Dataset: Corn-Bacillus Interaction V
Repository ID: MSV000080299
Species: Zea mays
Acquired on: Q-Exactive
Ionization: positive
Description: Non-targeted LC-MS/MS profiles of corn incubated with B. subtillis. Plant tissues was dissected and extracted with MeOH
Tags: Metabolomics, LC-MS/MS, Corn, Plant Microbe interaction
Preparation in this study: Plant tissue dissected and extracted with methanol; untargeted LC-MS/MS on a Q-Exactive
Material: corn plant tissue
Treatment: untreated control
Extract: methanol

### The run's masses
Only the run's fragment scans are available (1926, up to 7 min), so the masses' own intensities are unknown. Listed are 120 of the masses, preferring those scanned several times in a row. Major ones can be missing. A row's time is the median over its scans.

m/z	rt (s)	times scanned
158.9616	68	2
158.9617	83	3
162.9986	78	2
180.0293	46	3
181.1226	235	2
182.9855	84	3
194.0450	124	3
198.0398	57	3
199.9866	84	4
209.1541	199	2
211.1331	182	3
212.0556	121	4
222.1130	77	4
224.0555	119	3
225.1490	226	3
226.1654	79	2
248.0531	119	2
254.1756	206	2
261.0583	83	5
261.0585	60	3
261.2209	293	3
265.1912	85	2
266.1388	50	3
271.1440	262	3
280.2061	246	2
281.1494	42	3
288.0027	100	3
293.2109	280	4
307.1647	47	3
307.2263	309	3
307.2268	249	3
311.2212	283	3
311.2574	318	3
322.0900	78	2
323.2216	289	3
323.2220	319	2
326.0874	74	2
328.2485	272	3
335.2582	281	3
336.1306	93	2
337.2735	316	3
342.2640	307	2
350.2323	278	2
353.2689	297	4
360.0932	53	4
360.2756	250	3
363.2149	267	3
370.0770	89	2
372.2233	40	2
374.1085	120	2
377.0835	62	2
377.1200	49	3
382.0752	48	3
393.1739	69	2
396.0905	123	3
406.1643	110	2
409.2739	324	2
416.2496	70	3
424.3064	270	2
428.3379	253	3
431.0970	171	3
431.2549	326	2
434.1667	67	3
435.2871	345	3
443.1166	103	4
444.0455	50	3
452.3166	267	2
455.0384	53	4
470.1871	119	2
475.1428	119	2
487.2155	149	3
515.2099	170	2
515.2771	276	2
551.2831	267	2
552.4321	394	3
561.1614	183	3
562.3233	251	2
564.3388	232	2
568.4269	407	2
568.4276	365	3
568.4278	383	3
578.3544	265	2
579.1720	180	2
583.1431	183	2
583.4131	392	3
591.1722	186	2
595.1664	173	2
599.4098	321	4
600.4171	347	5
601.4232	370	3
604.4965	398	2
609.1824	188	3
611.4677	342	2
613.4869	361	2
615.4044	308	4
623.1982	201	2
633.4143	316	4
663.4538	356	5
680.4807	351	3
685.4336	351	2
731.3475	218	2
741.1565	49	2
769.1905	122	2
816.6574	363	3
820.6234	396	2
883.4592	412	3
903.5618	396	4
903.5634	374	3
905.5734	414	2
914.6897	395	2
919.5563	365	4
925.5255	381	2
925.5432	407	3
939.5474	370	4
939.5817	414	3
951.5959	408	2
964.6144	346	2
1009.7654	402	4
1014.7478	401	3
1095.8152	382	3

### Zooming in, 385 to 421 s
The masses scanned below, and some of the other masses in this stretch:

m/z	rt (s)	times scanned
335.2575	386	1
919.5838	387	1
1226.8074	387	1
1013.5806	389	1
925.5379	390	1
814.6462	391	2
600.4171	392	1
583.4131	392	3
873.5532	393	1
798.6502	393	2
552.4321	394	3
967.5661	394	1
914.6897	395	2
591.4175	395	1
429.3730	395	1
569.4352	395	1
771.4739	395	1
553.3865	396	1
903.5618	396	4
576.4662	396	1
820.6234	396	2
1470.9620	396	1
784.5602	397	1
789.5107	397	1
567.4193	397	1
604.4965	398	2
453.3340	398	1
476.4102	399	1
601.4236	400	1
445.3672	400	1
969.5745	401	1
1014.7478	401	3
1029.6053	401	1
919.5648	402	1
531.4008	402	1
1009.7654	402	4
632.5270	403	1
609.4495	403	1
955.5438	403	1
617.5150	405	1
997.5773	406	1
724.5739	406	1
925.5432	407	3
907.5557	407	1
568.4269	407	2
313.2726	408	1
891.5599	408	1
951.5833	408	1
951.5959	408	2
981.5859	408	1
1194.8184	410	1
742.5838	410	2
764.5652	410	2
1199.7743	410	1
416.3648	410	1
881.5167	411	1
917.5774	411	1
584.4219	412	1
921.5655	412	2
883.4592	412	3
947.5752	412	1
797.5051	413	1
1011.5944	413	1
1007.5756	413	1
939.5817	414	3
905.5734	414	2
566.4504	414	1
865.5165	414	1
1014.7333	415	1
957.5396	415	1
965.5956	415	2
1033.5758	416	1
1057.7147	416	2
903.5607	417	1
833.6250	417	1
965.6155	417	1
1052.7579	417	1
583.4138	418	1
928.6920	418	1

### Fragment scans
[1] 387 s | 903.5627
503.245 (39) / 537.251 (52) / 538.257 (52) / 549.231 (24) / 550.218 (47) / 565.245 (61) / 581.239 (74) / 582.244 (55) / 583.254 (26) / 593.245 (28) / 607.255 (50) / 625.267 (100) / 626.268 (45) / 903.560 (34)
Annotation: Ion formula probably C55H75N4O7+. This scan alone may not settle the call. Confidence 0.81.
Chance of each structure for C55H74N4O7 [M+H]+: C=Cc1c(C)c2cc3nc(c4c5nc(cc6[nH]c(cc1[nH]2)c(C)c6CC)C(C)=C5C(=O)OC4(O)C(=O)OC)C(CCC(=O)OCC=C(C)CCCC(C)CCCC(C)CCCC(C)C)C3C (10%) | something else (90%)
Peaks: 903.560: C55H75N4O7+ (precursor) | 625.267: C35H37N4O7+ | 607.255: C35H35N4O6+ | 583.254: C33H35N4O6+ | 581.239: C33H33N4O6+ | 565.245: C33H33N4O5+ | 537.251: C32H33N4O4+

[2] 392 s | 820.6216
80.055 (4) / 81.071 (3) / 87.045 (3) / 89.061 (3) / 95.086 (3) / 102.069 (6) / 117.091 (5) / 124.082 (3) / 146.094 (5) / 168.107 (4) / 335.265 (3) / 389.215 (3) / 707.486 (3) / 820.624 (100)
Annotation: Ion formula probably C48H87NO7P+. This scan alone may not settle the call. Confidence 0.78.
Peaks: 820.624: C48H87NO7P+ (precursor) | 707.486: C40H70NO7P+• | 117.091: C6H13O2+ | 95.086: C7H11+ | 87.045: C4H7O2+ | 81.071: C6H9+

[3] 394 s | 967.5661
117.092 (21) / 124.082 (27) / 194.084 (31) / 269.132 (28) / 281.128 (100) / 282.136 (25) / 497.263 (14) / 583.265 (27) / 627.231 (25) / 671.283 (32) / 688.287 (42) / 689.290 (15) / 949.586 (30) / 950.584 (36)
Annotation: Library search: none. Formula: undetermined.

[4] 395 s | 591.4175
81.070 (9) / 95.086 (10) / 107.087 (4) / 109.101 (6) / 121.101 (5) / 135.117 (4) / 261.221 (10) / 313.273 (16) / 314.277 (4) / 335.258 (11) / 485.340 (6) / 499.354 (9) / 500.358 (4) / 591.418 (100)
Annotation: Ion C40H56NaO2+, likely [M+Na]+ of C40H56O2; structure open. Another ion of the same compound would help confirm this. Confidence 0.87.
Peaks: 591.418: C40H56NaO2+ (precursor) | 499.354: C33H48NaO2+ | 261.221: C18H29O+ | 135.117: C10H15+ | 109.101: C8H13+ | 95.086: C7H11+ | 81.070: C6H9+

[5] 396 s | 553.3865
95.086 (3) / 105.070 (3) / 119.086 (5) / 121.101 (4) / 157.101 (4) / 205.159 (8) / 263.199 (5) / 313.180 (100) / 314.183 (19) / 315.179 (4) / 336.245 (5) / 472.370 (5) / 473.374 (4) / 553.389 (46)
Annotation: Ion formula probably C30H58NaO5S+. Confidence 0.71.
Chance of each structure for C30H58O5S [M+Na]+: Didodecyl 3,3'-sulphinylbispropionate, CCCCCCCCCCCCOC(=O)CC[S+]([O-])CCC(=O)OCCCCCCCCCCCC (37%) | something else (63%)
Peaks: 553.389: C30H58NaO5S+ (precursor) | 313.180: C15H30NaO3S+ | 263.199: C15H28NaO2+ | 205.159: C14H21O+ | 119.086: C9H11+

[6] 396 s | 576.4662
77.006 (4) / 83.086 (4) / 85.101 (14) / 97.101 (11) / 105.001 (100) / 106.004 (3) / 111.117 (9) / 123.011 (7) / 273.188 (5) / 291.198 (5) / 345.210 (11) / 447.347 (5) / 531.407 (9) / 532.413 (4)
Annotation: Ion C32H66NO5S+, likely [M+NH4]+ of C32H62O5S; structure open. Confidence 0.81.
Chance of each structure for C32H62O5S [M+NH4]+: CCCCCCCCCCCCCCOC(=O)CCS(=O)CCC(=O)OCCCCCCCCCCCC (in silico) (19%) | something else (81%)
Peaks: 531.407: C30H59O5S+ | 291.198: C15H31O3S+ | 273.188: C15H29O2S+ | 123.011: C3H7O3S+ | 111.117: C8H15+ | 105.001: C3H5O2S+ | 97.101: C7H13+ | 85.101: C6H13+

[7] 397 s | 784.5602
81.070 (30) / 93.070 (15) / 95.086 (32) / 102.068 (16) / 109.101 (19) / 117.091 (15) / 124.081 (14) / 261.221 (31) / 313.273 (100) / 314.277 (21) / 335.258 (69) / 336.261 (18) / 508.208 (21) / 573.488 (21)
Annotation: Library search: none. Formula: undetermined. Fragments with one fitting formula: 109.101 C8H13+, 95.086 C7H11+, 93.070 C7H9+, 81.070 C6H9+.

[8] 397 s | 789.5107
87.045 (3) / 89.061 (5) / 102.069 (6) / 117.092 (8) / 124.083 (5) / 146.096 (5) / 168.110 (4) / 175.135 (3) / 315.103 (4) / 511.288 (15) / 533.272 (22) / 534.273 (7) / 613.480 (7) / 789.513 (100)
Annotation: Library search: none. Formula: undetermined. Neutral losses: C6H8O6 to 613.480. Fragments with one fitting formula: 146.096 C10H12N+.

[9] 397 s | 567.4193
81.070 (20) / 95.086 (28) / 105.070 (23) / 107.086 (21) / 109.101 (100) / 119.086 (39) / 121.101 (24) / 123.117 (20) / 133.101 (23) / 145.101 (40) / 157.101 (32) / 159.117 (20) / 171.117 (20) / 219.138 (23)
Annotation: Ion C40H55O2+, likely [M+H]+ of C40H54O2; structure open. Confidence 0.82.
Peaks: 219.138: C14H19O2+ | 171.117: C13H15+ | 159.117: C12H15+ | 157.101: C12H13+ | 145.101: C11H13+ | 133.101: C10H13+ | 123.117: C9H15+ | 119.086: C9H11+ | 109.101: C8H13+ | 107.086: C8H11+ | 105.070: C8H9+ | 95.086: C7H11+ | 81.070: C6H9+

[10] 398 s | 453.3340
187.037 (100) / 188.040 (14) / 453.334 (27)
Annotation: Ion C28H46NaO3+, likely [M+Na]+ of C28H46O3; structure open. Another ion of the same compound would help confirm this. Confidence 0.71.
Peaks: 453.334: C28H46NaO3+ (precursor) | 187.037: C9H8NaO3+

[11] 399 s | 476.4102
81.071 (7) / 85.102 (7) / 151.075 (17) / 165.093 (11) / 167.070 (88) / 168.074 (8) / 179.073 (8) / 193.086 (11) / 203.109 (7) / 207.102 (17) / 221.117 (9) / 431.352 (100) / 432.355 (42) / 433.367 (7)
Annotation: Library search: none. Formula: undetermined. Neutral losses: C2H7N to 431.352. Fragments with one fitting formula: 81.071 C6H9+.

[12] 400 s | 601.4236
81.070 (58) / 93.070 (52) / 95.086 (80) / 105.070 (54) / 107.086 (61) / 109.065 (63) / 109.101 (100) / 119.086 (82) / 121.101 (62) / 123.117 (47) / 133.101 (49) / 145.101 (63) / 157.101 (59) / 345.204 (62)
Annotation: Ion formula probably C40H57O4+. This scan alone may not settle the call. Confidence 0.86.
Peaks: 157.101: C12H13+ | 145.101: C11H13+ | 133.101: C10H13+ | 123.117: C9H15+ | 119.086: C9H11+ | 109.101: C8H13+ | 109.065: C7H9O+ | 107.086: C8H11+ | 105.070: C8H9+ | 95.086: C7H11+ | 93.070: C7H9+ | 81.070: C6H9+

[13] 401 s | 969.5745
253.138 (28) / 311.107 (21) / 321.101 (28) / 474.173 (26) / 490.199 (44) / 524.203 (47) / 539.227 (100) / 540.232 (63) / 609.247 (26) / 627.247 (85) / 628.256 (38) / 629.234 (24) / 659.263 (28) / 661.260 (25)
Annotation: Ion formula probably C57H78N4NaO8+. Another ion of the same compound would help confirm this. Confidence 0.65.
Peaks: 629.234: C35H34N4NaO6+ | 311.107: C22H15O2+

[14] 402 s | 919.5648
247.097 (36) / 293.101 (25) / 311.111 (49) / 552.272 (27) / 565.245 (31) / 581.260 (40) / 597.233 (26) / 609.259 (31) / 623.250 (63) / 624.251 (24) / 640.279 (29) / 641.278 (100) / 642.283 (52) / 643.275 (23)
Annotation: Ion formula probably C49H85NaO12P+. Another ion of the same compound would help confirm this.

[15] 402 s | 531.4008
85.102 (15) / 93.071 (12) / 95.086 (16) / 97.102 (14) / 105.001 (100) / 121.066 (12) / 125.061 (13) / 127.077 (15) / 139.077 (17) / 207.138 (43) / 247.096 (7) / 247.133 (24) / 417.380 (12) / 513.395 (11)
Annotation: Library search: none. Formula: undetermined. Fragments with one fitting formula: 97.102 C7H13+, 85.102 C6H13+.

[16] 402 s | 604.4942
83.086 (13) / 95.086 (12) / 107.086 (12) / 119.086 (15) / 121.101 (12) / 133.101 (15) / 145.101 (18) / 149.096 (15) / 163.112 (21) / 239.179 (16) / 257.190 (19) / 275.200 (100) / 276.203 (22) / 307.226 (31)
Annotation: Ion formula probably C37H66NO5+. This scan alone may not settle the call. Confidence 0.73.
Peaks: 307.226: C19H31O3+ | 275.200: C18H27O2+ | 257.190: C18H25O+ | 239.179: C18H23+ | 163.112: C11H15O+ | 149.096: C10H13O+ | 145.101: C11H13+ | 133.101: C10H13+ | 119.086: C9H11+ | 107.086: C8H11+ | 95.086: C7H11+ | 83.086: C6H11+

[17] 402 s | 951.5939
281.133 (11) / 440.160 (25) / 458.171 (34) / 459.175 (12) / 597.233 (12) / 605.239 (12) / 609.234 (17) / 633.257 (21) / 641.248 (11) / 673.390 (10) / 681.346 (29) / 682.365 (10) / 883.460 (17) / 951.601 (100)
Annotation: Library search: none. Formula: undetermined.

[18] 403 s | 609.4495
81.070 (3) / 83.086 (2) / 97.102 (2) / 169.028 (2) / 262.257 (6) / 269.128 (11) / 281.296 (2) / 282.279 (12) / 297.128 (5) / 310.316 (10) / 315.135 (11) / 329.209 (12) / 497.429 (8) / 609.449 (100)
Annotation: Ion formula probably C37H62NaO5+. Another ion of the same compound would help confirm this.

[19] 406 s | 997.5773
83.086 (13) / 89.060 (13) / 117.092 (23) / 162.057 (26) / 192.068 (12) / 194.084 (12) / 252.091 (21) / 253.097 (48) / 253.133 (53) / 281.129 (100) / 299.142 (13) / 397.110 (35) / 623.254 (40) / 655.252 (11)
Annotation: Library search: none. Formula: undetermined. Fragments with one fitting formula: 89.060 C4H9O2+, 83.086 C6H11+.

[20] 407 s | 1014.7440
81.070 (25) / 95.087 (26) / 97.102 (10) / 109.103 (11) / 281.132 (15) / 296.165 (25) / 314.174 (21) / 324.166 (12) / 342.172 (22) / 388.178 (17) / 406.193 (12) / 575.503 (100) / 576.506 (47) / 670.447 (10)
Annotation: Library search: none. Formula: undetermined. Fragments with one fitting formula: 81.070 C6H9+.

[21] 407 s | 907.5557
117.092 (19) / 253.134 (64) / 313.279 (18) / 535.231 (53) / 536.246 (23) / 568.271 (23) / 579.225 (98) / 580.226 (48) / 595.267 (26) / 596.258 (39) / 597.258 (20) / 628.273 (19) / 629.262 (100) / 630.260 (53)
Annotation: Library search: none. Formula: undetermined.

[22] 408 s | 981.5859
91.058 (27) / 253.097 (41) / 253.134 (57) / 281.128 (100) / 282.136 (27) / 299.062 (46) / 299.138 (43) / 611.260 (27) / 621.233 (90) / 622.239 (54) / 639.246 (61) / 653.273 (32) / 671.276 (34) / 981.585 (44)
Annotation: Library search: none. Formula: undetermined.

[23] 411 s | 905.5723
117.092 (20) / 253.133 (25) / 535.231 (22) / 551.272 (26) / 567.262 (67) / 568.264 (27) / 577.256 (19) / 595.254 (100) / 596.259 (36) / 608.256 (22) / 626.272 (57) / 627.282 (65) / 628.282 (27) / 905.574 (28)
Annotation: Ion formula probably C55H75N4O7+. What was isolated is the M+2 isotope of that ion. Confidence 0.61.

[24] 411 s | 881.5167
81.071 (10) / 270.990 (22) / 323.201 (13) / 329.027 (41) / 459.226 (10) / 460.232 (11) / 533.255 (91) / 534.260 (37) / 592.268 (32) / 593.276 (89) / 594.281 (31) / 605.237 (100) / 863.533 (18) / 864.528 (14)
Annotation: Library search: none. Formula: undetermined. Fragments with one fitting formula: 81.071 C6H9+.

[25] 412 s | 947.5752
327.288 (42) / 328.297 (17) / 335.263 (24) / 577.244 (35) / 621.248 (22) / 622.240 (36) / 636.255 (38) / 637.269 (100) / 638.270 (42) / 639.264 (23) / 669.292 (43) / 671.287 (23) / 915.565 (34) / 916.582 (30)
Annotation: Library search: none. Formula: undetermined.

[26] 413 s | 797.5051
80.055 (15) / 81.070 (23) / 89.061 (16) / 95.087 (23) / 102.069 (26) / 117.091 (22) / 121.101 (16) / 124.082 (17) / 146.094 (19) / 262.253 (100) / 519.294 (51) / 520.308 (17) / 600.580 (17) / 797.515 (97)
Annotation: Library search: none. Formula: undetermined. Fragments with one fitting formula: 81.070 C6H9+.

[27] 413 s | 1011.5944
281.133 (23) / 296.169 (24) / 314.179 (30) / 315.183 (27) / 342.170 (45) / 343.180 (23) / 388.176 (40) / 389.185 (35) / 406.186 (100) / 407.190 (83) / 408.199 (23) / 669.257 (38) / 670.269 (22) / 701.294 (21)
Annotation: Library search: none. Formula: undetermined.

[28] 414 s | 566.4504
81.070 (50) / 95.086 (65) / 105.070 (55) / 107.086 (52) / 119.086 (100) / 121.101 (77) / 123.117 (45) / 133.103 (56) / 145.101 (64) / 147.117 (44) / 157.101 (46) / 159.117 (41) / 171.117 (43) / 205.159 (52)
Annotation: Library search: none. Formula: undetermined. Fragments with one fitting formula: 171.117 C13H15+, 159.117 C12H15+, 157.101 C12H13+, 147.117 C11H15+, 145.101 C11H13+, 123.117 C9H15+, 119.086 C9H11+, 107.086 C8H11+, 105.070 C8H9+, 95.086 C7H11+, 81.070 C6H9+.

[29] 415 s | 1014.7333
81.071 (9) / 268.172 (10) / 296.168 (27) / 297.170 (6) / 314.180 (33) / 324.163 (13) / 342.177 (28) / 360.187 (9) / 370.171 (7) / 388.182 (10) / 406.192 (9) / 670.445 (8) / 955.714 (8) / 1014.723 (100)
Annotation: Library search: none. Formula: undetermined. Fragments with one fitting formula: 81.071 C6H9+.

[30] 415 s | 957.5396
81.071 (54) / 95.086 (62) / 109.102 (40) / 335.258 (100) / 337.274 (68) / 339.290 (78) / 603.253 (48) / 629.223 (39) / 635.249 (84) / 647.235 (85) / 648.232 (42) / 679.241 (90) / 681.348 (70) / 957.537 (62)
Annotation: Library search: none. Formula: undetermined. Fragments with one fitting formula: 95.086 C7H11+, 81.071 C6H9+.

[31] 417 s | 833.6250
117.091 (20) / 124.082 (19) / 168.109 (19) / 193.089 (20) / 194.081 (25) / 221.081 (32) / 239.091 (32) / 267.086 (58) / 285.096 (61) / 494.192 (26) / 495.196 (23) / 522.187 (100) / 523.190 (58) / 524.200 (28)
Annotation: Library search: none. Formula: undetermined. Fragments with one fitting formula: 117.091 C6H13O2+.

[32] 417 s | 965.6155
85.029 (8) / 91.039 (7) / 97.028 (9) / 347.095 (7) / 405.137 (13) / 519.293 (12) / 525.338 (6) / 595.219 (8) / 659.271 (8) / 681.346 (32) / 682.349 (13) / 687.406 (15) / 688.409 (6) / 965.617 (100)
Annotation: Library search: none. Formula: undetermined. Fragments with one fitting formula: 91.039 C3H7O3+, 85.029 C4H5O2+.

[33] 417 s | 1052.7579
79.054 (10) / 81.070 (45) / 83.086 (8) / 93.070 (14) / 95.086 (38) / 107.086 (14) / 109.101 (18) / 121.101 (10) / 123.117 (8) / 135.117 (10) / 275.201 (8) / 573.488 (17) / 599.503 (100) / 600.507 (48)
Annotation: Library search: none. Formula: undetermined. Fragments with one fitting formula: 135.117 C10H15+, 123.117 C9H15+, 109.101 C8H13+, 107.086 C8H11+, 95.086 C7H11+, 93.070 C7H9+, 83.086 C6H11+, 81.070 C6H9+, 79.054 C6H7+.

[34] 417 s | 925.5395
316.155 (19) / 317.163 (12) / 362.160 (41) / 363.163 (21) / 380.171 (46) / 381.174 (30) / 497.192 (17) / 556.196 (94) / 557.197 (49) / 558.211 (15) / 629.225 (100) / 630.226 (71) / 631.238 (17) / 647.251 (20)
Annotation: Ion formula probably C55H74N4NaO7+. Another ion of the same compound would help confirm this. Confidence 0.69.
Peaks: 629.225: C36H34N2NaO7+ | 557.197: C36H29O6+ | 381.174: C15H26N4NaO6+ | 380.171: C19H26NO7+ | 363.163: C15H24N4NaO5+ | 362.160: C19H24NO6+ | 317.163: C19H22N2NaO+ | 316.155: C18H22NO4+

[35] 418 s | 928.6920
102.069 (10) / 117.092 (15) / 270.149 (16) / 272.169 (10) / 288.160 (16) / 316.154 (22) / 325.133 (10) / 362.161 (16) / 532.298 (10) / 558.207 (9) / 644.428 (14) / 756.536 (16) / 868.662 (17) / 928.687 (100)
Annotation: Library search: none. Formula: undetermined.

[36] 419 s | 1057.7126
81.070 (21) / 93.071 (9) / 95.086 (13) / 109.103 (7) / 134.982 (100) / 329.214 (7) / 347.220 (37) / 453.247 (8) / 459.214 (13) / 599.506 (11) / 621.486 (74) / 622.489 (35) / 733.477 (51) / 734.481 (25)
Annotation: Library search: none. Formula: undetermined. Fragments with one fitting formula: 95.086 C7H11+, 81.070 C6H9+.

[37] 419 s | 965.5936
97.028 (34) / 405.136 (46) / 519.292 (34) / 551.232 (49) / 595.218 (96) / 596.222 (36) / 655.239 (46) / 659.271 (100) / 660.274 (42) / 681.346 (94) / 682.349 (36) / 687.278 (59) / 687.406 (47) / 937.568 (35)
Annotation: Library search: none. Formula: undetermined. Fragments with one fitting formula: 97.028 C5H5O2+.

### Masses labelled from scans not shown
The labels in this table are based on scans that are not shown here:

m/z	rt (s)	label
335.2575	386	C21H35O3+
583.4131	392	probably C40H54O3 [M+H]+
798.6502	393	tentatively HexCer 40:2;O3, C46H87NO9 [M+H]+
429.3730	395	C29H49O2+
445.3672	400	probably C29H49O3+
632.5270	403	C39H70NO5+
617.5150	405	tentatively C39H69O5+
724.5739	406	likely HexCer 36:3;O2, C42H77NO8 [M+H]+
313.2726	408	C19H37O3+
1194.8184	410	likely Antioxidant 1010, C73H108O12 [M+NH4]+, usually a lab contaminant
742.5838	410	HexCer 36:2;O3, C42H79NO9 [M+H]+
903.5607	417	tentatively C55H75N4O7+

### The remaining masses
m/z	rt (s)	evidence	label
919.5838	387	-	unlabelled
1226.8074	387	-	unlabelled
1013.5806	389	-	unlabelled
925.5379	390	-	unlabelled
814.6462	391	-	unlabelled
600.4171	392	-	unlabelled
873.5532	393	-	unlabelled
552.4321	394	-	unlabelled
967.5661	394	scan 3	unlabelled
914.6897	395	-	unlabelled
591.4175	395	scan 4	probably C40H56O2 [M+Na]+
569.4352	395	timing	probably [M+H]+ of the molecule that gives 591.4175 (C40H56O2)
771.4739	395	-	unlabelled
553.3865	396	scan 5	tentatively C30H58NaO5S+
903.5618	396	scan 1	tentatively C55H75N4O7+
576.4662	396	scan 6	probably C32H62O5S [M+NH4]+
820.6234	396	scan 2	tentatively C48H87NO7P+
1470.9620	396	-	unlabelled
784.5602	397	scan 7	unlabelled
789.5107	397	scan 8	unlabelled
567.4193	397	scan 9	probably C40H54O2 [M+H]+
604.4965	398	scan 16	tentatively C37H66NO5+
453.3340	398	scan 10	probably C28H46O3 [M+Na]+
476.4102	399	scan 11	unlabelled
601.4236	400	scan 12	tentatively C40H57O4+
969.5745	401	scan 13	tentatively C57H78N4NaO8+
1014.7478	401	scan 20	unlabelled
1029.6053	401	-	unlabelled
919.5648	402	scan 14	tentatively C49H85NaO12P+
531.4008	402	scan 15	unlabelled
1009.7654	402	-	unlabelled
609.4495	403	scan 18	tentatively C37H62NaO5+
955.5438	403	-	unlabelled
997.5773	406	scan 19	unlabelled
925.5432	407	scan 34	tentatively C55H74N4NaO7+
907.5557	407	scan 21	unlabelled
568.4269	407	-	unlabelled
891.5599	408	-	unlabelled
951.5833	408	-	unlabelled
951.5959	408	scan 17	unlabelled
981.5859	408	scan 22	unlabelled
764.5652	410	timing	probably [M+Na]+ of the molecule that gives 742.5838 (HexCer 36:2;O3)
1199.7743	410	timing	probably [M+Na]+ of the molecule that gives 1194.8184 (likely Antioxidant 1010), usually a lab contaminant
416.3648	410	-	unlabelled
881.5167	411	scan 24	unlabelled
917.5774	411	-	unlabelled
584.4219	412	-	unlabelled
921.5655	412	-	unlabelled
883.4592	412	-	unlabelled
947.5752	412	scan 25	unlabelled
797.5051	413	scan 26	unlabelled
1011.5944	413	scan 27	unlabelled
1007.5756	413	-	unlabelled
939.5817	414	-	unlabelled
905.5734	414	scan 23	perhaps an isotope peak of C55H75N4O7+
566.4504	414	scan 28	unlabelled
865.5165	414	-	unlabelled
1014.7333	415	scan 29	unlabelled
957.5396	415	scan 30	unlabelled
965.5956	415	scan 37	unlabelled
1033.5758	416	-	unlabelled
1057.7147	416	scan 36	unlabelled
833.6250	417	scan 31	unlabelled
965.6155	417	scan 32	unlabelled
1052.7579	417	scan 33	unlabelled
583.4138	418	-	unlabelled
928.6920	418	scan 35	unlabelled

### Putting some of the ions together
- At 395 s, 2 masses probably come from one molecule, C40H56O2: 591.4175 [M+Na]+ and 569.4352 [M+H]+.
- At 410 s, 2 masses probably come from one molecule, likely Antioxidant 1010 (C73H108O12), usually a lab contaminant: 1194.8184 [M+NH4]+ and 1199.7743 [M+Na]+.
- At 410 s, 2 masses probably come from one molecule, HexCer 36:2;O3 (C42H79NO9): 742.5838 [M+H]+ and 764.5652 [M+Na]+.